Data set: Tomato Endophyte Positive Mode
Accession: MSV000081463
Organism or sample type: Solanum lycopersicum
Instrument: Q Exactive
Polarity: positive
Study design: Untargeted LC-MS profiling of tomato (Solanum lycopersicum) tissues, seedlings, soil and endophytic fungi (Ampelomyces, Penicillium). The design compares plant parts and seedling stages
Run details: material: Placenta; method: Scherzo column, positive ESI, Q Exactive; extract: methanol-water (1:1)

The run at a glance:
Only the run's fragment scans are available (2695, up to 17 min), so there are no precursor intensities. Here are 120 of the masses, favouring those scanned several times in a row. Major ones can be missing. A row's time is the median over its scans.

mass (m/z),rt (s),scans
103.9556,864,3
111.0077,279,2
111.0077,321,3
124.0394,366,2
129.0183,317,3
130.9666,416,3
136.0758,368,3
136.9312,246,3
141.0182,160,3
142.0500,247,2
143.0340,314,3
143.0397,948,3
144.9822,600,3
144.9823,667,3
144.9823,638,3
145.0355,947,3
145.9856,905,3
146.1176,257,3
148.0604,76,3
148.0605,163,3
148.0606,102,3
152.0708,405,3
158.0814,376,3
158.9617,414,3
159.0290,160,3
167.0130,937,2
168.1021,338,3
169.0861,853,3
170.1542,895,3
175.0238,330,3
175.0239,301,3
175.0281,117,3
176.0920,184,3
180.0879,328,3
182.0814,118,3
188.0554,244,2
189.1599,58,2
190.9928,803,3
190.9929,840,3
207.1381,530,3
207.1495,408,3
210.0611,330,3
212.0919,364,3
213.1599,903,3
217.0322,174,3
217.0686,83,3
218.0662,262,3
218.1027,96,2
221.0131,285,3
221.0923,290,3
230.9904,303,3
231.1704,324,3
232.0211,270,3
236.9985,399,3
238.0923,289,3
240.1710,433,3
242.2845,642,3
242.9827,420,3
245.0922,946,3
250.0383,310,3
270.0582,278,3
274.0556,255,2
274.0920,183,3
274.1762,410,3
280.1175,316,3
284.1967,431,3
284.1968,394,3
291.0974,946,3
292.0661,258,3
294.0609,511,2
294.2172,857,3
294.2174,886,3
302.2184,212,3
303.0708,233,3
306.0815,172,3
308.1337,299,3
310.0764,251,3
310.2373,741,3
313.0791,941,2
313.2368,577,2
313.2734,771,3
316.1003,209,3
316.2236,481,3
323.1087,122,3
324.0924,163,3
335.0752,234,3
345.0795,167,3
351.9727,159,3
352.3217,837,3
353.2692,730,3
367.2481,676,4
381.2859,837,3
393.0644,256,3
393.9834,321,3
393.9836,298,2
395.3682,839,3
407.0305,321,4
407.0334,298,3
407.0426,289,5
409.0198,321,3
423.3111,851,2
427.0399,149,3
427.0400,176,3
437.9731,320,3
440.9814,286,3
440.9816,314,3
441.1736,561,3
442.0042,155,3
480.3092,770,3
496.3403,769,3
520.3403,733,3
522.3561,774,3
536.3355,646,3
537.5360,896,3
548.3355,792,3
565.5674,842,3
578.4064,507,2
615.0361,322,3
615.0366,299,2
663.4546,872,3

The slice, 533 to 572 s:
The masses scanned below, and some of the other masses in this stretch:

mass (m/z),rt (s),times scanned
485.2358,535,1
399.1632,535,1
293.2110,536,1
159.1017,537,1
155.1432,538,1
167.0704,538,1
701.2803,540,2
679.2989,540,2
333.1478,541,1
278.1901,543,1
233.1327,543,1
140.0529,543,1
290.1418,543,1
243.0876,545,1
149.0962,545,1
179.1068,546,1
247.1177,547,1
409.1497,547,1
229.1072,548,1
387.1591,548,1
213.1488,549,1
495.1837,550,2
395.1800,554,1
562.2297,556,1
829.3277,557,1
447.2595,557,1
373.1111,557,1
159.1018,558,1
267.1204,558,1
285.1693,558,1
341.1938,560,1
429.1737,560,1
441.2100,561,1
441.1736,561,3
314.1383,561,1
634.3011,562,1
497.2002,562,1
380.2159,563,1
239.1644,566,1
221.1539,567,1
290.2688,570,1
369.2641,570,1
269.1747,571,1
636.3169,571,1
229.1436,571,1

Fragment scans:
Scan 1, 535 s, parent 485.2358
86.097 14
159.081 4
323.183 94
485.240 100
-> Precursor loses C6H10O5 to 323.183. Fragments with one fitting formula: 86.097 C5H12N+. Formula: undetermined. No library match.

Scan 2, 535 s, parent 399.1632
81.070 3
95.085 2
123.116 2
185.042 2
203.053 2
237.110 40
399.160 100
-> Precursor loses C6H10O5 to 237.110. Fragments with one fitting formula: 81.070 C6H9+. Candidate ion formulas, none certain: C17H28NaO9+, score 0.30. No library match.

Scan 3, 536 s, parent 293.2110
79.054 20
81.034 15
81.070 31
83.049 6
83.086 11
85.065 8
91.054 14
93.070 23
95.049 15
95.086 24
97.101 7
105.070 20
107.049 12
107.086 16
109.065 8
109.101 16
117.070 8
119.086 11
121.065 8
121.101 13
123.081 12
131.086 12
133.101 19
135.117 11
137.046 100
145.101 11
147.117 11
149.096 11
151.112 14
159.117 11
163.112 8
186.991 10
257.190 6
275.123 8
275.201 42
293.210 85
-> The ion is C18H29O3+. Estimated probability 1.00. Likely class: Fatty Acyls.
Annotated peaks:
79.054: C6H7+
81.034: C5H5O+
81.070: C6H9+
83.049: C5H7O+
83.086: C6H11+
85.065: C5H9O+
91.054: C7H7+
93.070: C7H9+
95.049: C6H7O+
95.086: C7H11+
97.101: C7H13+
105.070: C8H9+
107.049: C7H7O+
107.086: C8H11+
109.065: C7H9O+
109.101: C8H13+
117.070: C9H9+
119.086: C9H11+
121.065: C8H9O+
121.101: C9H13+
123.081: C8H11O+
131.086: C10H11+
133.101: C10H13+
135.117: C10H15+
145.101: C11H13+
147.117: C11H15+
149.096: C10H13O+
151.112: C10H15O+
159.117: C12H15+
163.112: C11H15O+
257.190: C18H25O+ (loss of 2 H2O)
275.201: C18H27O2+ (loss of H2O)
293.210: precursor

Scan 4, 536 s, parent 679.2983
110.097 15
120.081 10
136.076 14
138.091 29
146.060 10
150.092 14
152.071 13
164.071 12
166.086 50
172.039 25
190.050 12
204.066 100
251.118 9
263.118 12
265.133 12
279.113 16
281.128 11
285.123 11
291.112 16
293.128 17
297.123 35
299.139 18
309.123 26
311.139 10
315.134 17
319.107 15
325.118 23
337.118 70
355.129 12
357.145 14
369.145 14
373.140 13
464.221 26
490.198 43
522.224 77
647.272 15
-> [M+H]+ of C35H42N4O10; best candidate, uncertain: Hv-NCC-1, COC(=O)C1C(=O)c2c([nH]c(Cc3[nH]c(C=O)c(C)c3CCO)c2C)C1c1[nH]c(CC2NC(=O)C(C(O)CO)=C2C)c(C)c1CCC(=O)O. Estimated probability 0.57. Likely class: Tetrapyrroles and derivatives.
Annotated peaks:
110.097: C7H12N+
120.081: C8H10N+
136.076: C8H10NO+
138.091: C8H12NO+
146.060: C9H8NO+
150.092: C9H12NO+
152.071: C8H10NO2+
164.071: C9H10NO2+
166.086: C9H12NO2+
172.039: C10H6NO2+
190.050: C10H8NO3+
204.066: C11H10NO3+
251.118: C16H15N2O+
263.118: C17H15N2O+
265.133: C17H17N2O+
279.113: C17H15N2O2+
281.128: C17H17N2O2+
285.123: C16H17N2O3+
291.112: C18H15N2O2+
293.128: C18H17N2O2+
297.123: C17H17N2O3+
299.139: C17H19N2O3+
309.123: C18H17N2O3+
311.139: C18H19N2O3+
315.134: C17H19N2O4+
319.107: C19H15N2O3+
325.118: C18H17N2O4+
337.118: C19H17N2O4+
355.129: C19H19N2O5+
357.145: C19H21N2O5+
369.145: C20H21N2O5+
373.140: C19H21N2O6+
490.198: C27H28N3O6+
522.224: C28H32N3O7+
647.272: C34H39N4O9+ (loss of CH4O)
Structure candidates for C35H42N4O10 [M+H]+, most likely first:
Hv-NCC-1, COC(=O)C1C(=O)c2c([nH]c(Cc3[nH]c(C=O)c(C)c3CCO)c2C)C1c1[nH]c(CC2NC(=O)C(C(O)CO)=C2C)c(C)c1CCC(=O)O, p=0.57
other, p=0.43

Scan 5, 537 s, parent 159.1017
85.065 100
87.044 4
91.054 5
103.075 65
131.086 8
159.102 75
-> C8H15O3+; most likely C8H14O3 as [M+H]+. No structure assigned. Estimated probability 0.80.
Annotated peaks:
85.065: C5H9O+ (loss of C3H6O2)
87.044: C4H7O2+ (loss of C4H8O)
91.054: C7H7+
103.075: C5H11O2+ (loss of C3H4O)
159.102: precursor
Structure candidates for C8H14O3 [M+H]+, most likely first:
oxolan-2-ylmethyl propanoate, CCC(=O)OCC1CCCO1, p=0.41
3-oxopropyl 3-methylbutanoate, CC(C)CC(=O)OCCC=O, p=0.04
other, p=0.55

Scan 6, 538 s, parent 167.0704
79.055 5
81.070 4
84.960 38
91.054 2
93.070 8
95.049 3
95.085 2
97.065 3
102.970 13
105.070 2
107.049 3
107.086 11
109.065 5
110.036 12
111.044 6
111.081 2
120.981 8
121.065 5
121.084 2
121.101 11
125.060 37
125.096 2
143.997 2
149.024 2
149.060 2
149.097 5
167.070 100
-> The ion is C9H11O3+. Estimated probability 1.00.
Annotated peaks:
79.055: C6H7+ (loss of C3H4O3)
81.070: C6H9+ (loss of C3H2O3)
91.054: C7H7+ (loss of C2H4O3)
93.070: C7H9+ (loss of C2H2O3)
95.049: C6H7O+ (loss of C3H4O2)
95.085: C7H11+ (loss of C2O3)
97.065: C6H9O+ (loss of C3H2O2)
105.070: C8H9+ (loss of CH2O3)
107.049: C7H7O+ (loss of C2H4O2)
109.065: C7H9O+ (loss of C2H2O2)
110.036: C6H6O2+•
111.044: C6H7O2+ (loss of C3H4O)
111.081: C7H11O+ (loss of C2O2)
121.065: C8H9O+ (loss of CH2O2)
125.060: C7H9O2+ (loss of C2H2O)
149.060: C9H9O2+ (loss of H2O)
167.070: precursor

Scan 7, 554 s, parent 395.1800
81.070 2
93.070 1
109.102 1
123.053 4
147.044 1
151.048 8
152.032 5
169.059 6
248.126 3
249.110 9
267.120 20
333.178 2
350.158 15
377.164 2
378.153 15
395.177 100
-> C17H28N2NaO7+; most likely C17H28N2O7 as [M+Na]+. No structure assigned. Estimated probability 0.78.
Annotated peaks:
81.070: C6H9+
93.070: C7H9+
109.102: C8H13+
123.053: C4H8N2NaO+
147.044: C9H7O2+
151.048: C5H8N2NaO2+
152.032: C5H7NNaO3+
169.059: C5H10N2NaO3+
248.126: C12H19NNaO3+
249.110: C12H18NaO4+
333.178: C16H26N2NaO4+ (loss of CH2O3)
350.158: C16H25NNaO6+ (loss of CH3NO)
378.153: C17H25NNaO7+ (loss of NH3)
395.177: precursor

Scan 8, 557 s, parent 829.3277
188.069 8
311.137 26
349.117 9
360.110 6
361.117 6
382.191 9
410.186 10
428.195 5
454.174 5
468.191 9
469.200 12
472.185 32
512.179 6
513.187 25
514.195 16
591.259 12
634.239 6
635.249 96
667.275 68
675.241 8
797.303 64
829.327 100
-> Tentatively C=CC1=C(C)C(Cc2[nH]c(C3c4[nH]c(Cc5[nH]c(C=O)c(C)c5CCOC5OC(CO)C(O)C(O)C5O)c(C)c4C(=O)C3C(=O)OC)c(CCC(=O)O)c2C)NC1=O or a related isomer (C41H50N4O13, [M+Na]+). Estimated probability 0.52. Likely class: Tetrapyrroles and derivatives.
Annotated peaks:
188.069: C9H11NNaO2+
349.117: C18H18N2NaO4+
428.195: C24H27N3NaO3+
454.174: C25H25N3NaO4+
472.185: C25H27N3NaO5+
667.275: C35H40N4NaO8+
675.241: C35H40NaO12+
797.303: C40H46N4NaO12+ (loss of CH4O)
829.327: precursor
Structure candidates for C41H50N4O13 [M+Na]+, most likely first:
C=CC1=C(C)C(Cc2[nH]c(C3c4[nH]c(Cc5[nH]c(C=O)c(C)c5CCOC5OC(CO)C(O)C(O)C5O)c(C)c4C(=O)C3C(=O)OC)c(CCC(=O)O)c2C)NC1=O, p=0.41
C=CC1=C(C)C(Cc2[nH]c(C3c4[nH]c(Cc5[nH]c(C=O)c(C)c5CCO)c(C)c4C(=O)C3C(=O)OC)c(CCC(=O)OC3OC(CO)C(O)C(O)C3O)c2C)NC1=O (in silico), p=0.03
other, p=0.56

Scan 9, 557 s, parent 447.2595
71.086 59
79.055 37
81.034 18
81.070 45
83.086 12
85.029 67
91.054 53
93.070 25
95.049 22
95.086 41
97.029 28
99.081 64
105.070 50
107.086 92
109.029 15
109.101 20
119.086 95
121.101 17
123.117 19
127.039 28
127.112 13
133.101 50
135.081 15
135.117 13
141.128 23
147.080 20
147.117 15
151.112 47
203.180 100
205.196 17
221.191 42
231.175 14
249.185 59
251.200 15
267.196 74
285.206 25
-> Tentative composition C22H39O9+. Estimated probability 0.54.
Annotated peaks:
71.086: C5H11+
79.055: C6H7+
81.034: C5H5O+
81.070: C6H9+
83.086: C6H11+
85.029: C4H5O2+
91.054: C7H7+
93.070: C7H9+
95.049: C6H7O+
95.086: C7H11+
97.029: C5H5O2+
99.081: C6H11O+
105.070: C8H9+
107.086: C8H11+
109.029: C6H5O2+
109.101: C8H13+
119.086: C9H11+
121.101: C9H13+
123.117: C9H15+
127.039: C6H7O3+
127.112: C8H15O+
133.101: C10H13+
135.081: C9H11O+
135.117: C10H15+
141.128: C9H17O+
147.080: C10H11O+
147.117: C11H15+
151.112: C10H15O+
203.180: C15H23+
205.196: C15H25+
221.191: C15H25O+
231.175: C16H23O+
249.185: C16H25O2+
251.200: C16H27O2+
267.196: C16H27O3+
285.206: C16H29O4+

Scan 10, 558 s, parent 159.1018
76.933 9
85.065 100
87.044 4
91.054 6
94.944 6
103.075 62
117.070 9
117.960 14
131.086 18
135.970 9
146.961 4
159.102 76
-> C8H15O3+; most likely C8H14O3 as [M+H]+. No structure assigned. Estimated probability 0.72.
Annotated peaks:
85.065: C5H9O+ (loss of C3H6O2)
87.044: C4H7O2+ (loss of C4H8O)
91.054: C7H7+
103.075: C5H11O2+ (loss of C3H4O)
159.102: precursor
Structure candidates for C8H14O3 [M+H]+, most likely first:
oxolan-2-ylmethyl propanoate, CCC(=O)OCC1CCCO1, p=0.34
3-oxopropyl 3-methylbutanoate, CC(C)CC(=O)OCCC=O, p=0.21
other, p=0.45

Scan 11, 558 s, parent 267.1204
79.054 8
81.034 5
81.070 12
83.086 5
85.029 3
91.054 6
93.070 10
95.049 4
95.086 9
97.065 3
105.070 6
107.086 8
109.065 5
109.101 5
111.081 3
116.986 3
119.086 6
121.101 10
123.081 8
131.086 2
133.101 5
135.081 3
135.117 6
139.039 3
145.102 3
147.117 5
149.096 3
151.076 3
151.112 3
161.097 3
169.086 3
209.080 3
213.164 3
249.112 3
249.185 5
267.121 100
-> C12H20NaO5+; most likely C12H20O5 as [M+Na]+. No structure assigned. This scan alone may not settle the call. Estimated probability 0.88.
Annotated peaks:
79.054: C6H7+
81.034: C5H5O+
81.070: C6H9+
83.086: C6H11+
85.029: C4H5O2+
91.054: C7H7+
93.070: C7H9+
95.049: C6H7O+
95.086: C7H11+
97.065: C6H9O+
105.070: C8H9+
107.086: C8H11+
109.065: C7H9O+
109.101: C8H13+
111.081: C7H11O+
119.086: C9H11+
121.101: C9H13+
123.081: C8H11O+
131.086: C10H11+
133.101: C10H13+
135.081: C9H11O+
135.117: C10H15+
139.039: C7H7O3+
145.102: C11H13+
147.117: C11H15+
149.096: C10H13O+
151.076: C9H11O2+
151.112: C10H15O+
161.097: C11H13O+
169.086: C9H13O3+ (loss of C3H7NaO2)
209.080: C9H14NaO4+ (loss of C3H6O)
267.121: precursor

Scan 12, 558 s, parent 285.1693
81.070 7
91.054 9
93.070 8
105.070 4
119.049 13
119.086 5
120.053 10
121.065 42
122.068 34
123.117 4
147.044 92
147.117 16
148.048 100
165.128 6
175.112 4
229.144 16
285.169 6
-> The ion is C15H25O5+. This scan alone may not settle the call. Estimated probability 0.91.
Annotated peaks:
81.070: C6H9+
91.054: C7H7+
93.070: C7H9+
105.070: C8H9+
119.049: C8H7O+
119.086: C9H11+
121.065: C8H9O+
123.117: C9H15+
147.044: C9H7O2+
147.117: C11H15+
165.128: C11H17O+
175.112: C12H15O+
229.144: C12H21O4+ (loss of C3H4O)
285.169: precursor

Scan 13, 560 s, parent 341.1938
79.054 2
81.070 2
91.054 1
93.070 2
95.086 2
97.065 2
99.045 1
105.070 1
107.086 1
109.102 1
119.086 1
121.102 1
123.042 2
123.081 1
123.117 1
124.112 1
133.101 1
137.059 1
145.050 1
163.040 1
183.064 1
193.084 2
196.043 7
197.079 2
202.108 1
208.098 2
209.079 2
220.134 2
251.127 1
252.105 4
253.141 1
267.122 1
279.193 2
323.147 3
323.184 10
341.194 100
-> Tentative composition C16H30NaO6+. Estimated probability 0.76.
Annotated peaks:
79.054: C6H7+
81.070: C6H9+
91.054: C7H7+
93.070: C7H9+
95.086: C7H11+
97.065: C6H9O+
99.045: C5H7O2+
105.070: C8H9+
107.086: C8H11+
109.102: C8H13+
119.086: C9H11+
121.102: C9H13+
123.042: C5H8NaO2+
123.081: C8H11O+
123.117: C9H15+
133.101: C10H13+
145.050: C6H9O4+
183.064: C7H12NaO4+
193.084: C9H14NaO3+
197.079: C8H14NaO4+
209.079: C9H14NaO4+
251.127: C12H20NaO4+ (loss of C4H10O2)
253.141: C12H22NaO4+ (loss of C4H8O2)
267.122: C12H20NaO5+ (loss of C4H10O)
279.193: C15H28NaO3+ (loss of CH2O3)
323.184: C16H28NaO5+ (loss of H2O)
341.194: precursor

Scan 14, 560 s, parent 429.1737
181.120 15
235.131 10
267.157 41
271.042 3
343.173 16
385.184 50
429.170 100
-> Precursor loses CO2 to 385.184, C3H2O3 to 343.173. Candidate ion formulas, none certain: C18H30NaO10+, score 0.43. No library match.

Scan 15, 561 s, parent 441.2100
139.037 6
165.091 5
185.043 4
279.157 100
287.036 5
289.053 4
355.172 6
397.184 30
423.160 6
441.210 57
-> C20H34NaO9+; most likely C20H34O9 as [M+Na]+. No structure assigned. Estimated probability 0.86.
Annotated peaks:
139.037: C5H8NaO3+
165.091: C10H13O2+
185.043: C6H10NaO5+
279.157: C14H24NaO4+
287.036: C9H12NaO9+
289.053: C9H14NaO9+
355.172: C16H28NaO7+ (loss of C4H6O2)
441.210: precursor

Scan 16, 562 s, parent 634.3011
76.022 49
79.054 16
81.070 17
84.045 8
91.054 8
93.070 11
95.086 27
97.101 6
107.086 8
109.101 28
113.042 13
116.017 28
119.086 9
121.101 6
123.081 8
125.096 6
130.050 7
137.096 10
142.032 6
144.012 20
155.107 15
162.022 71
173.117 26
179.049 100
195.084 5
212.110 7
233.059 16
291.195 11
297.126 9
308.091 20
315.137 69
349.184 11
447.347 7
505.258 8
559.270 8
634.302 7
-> Tentative composition C28H48N3O11S+. Estimated probability 0.74. Likely class: Carboxylic acids and derivatives.
Annotated peaks:
76.022: C2H6NS+
79.054: C6H7+
81.070: C6H9+
84.045: C4H6NO+
91.054: C7H7+
93.070: C7H9+
95.086: C7H11+
97.101: C7H13+
107.086: C8H11+
109.101: C8H13+
113.042: C6H9S+
116.017: C4H6NOS+
119.086: C9H11+
121.101: C9H13+
123.081: C8H11O+
125.096: C8H13O+
130.050: C5H8NO3+
137.096: C9H13O+
142.032: C6H8NOS+
144.012: C5H6NO2S+
155.107: C9H15O2+
162.022: C5H8NO3S+
173.117: C9H17O3+
195.084: C11H15OS+
212.110: C11H18NOS+
291.195: C18H27O3+
349.184: C20H29O3S+
505.258: C23H41N2O8S+
559.270: C26H43N2O9S+ (loss of C2H5NO2)
634.302: precursor

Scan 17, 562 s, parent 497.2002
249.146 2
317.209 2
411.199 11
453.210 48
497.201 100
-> C22H34NaO11+; most likely C22H34O11 as [M+Na]+. No structure assigned. Estimated probability 0.90.
Annotated peaks:
249.146: C13H22NaO3+
317.209: C18H30NaO3+
411.199: C19H32NaO8+ (loss of C3H2O3)
453.210: C21H34NaO9+ (loss of CO2)
497.201: precursor

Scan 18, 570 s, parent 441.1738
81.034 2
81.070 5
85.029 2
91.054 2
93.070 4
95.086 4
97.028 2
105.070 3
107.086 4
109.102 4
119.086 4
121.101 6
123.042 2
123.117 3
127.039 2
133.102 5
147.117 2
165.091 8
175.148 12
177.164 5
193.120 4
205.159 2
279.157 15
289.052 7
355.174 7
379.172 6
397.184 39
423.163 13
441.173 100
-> C19H30NaO10+; most likely C19H30O10 as [M+Na]+. No structure assigned. This scan alone may not settle the call. Estimated probability 0.93.
Annotated peaks:
81.034: C5H5O+
81.070: C6H9+
85.029: C4H5O2+
91.054: C7H7+
93.070: C7H9+
95.086: C7H11+
97.028: C5H5O2+
105.070: C8H9+
107.086: C8H11+
109.102: C8H13+
119.086: C9H11+
121.101: C9H13+
123.042: C5H8NaO2+
123.117: C9H15+
127.039: C6H7O3+
133.102: C10H13+
147.117: C11H15+
165.091: C10H13O2+
175.148: C13H19+
177.164: C13H21+
193.120: C10H18NaO2+
205.159: C14H21O+
279.157: C14H24NaO4+
289.052: C9H14NaO9+
355.174: C16H28NaO7+ (loss of C3H2O3)
379.172: C18H28NaO7+ (loss of CH2O3)
397.184: C18H30NaO8+ (loss of CO2)
423.163: C19H28NaO9+ (loss of H2O)
441.173: precursor
Structure candidates for C19H30O10 [M+Na]+, most likely first:
CC(C)C1=CC(OC2OC(COC(=O)CC(=O)O)C(O)C(O)C2O)C(C)(O)CC1, p=0.15
C=CC(C)(O)CCC=C(C)COC1OC(COC(=O)CC(=O)O)C(O)C(O)C1O (in silico), p=0.04
other, p=0.81

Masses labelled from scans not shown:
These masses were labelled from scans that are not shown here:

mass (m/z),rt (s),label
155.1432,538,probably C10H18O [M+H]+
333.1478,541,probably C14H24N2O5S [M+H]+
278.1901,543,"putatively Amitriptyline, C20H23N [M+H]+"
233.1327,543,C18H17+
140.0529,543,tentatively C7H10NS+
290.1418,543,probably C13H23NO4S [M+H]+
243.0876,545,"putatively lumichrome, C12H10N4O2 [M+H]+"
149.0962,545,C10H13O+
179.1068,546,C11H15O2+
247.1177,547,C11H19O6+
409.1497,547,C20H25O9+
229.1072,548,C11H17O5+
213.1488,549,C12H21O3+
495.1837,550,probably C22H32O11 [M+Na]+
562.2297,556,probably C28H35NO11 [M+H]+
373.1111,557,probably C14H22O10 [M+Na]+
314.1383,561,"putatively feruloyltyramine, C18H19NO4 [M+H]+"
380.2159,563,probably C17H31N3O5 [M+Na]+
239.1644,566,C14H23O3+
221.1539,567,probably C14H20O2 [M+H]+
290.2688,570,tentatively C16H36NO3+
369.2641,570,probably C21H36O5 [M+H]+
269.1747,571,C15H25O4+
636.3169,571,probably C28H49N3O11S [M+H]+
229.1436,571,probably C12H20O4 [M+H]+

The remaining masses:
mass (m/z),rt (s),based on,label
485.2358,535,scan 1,not assigned
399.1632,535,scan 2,not assigned
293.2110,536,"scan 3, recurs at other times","C18H29O3+ (perhaps background, or a peak's tail)"
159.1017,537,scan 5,probably C8H14O3 [M+H]+
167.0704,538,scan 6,C9H11O3+
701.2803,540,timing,probably [M+Na]+ of the molecule that gives 679.2989 (tentatively Hv-NCC-1)
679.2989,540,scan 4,"tentatively Hv-NCC-1, C35H42N4O10 [M+H]+"
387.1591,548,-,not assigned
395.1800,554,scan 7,probably C17H28N2O7 [M+Na]+
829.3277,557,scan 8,"tentatively C=CC1=C(C)C(Cc2[nH]c(C3c4[nH]c(Cc5[nH]c(C=O)c(C)c5CCOC5OC(CO)C(O)C(O)C5O)c(C)c4C(=O)C3C(=O)OC)c(CCC(=O)O)c2C)NC1=O or an isomer, C41H50N4O13 [M+Na]+"
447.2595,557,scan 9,tentatively C22H39O9+
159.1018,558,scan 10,probably C8H14O3 [M+H]+
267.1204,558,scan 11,probably C12H20O5 [M+Na]+
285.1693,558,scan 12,probably C15H25O5+
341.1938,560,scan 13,tentatively C16H30NaO6+
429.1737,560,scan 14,not assigned
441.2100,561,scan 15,probably C20H34O9 [M+Na]+
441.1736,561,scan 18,probably C19H30O10 [M+Na]+
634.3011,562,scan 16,tentatively C28H48N3O11S+
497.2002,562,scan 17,probably C22H34O11 [M+Na]+

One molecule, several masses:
- At 540 s, 2 masses probably come from one molecule, tentatively Hv-NCC-1 (C35H42N4O10): 679.2989 [M+H]+ and 701.2803 [M+Na]+.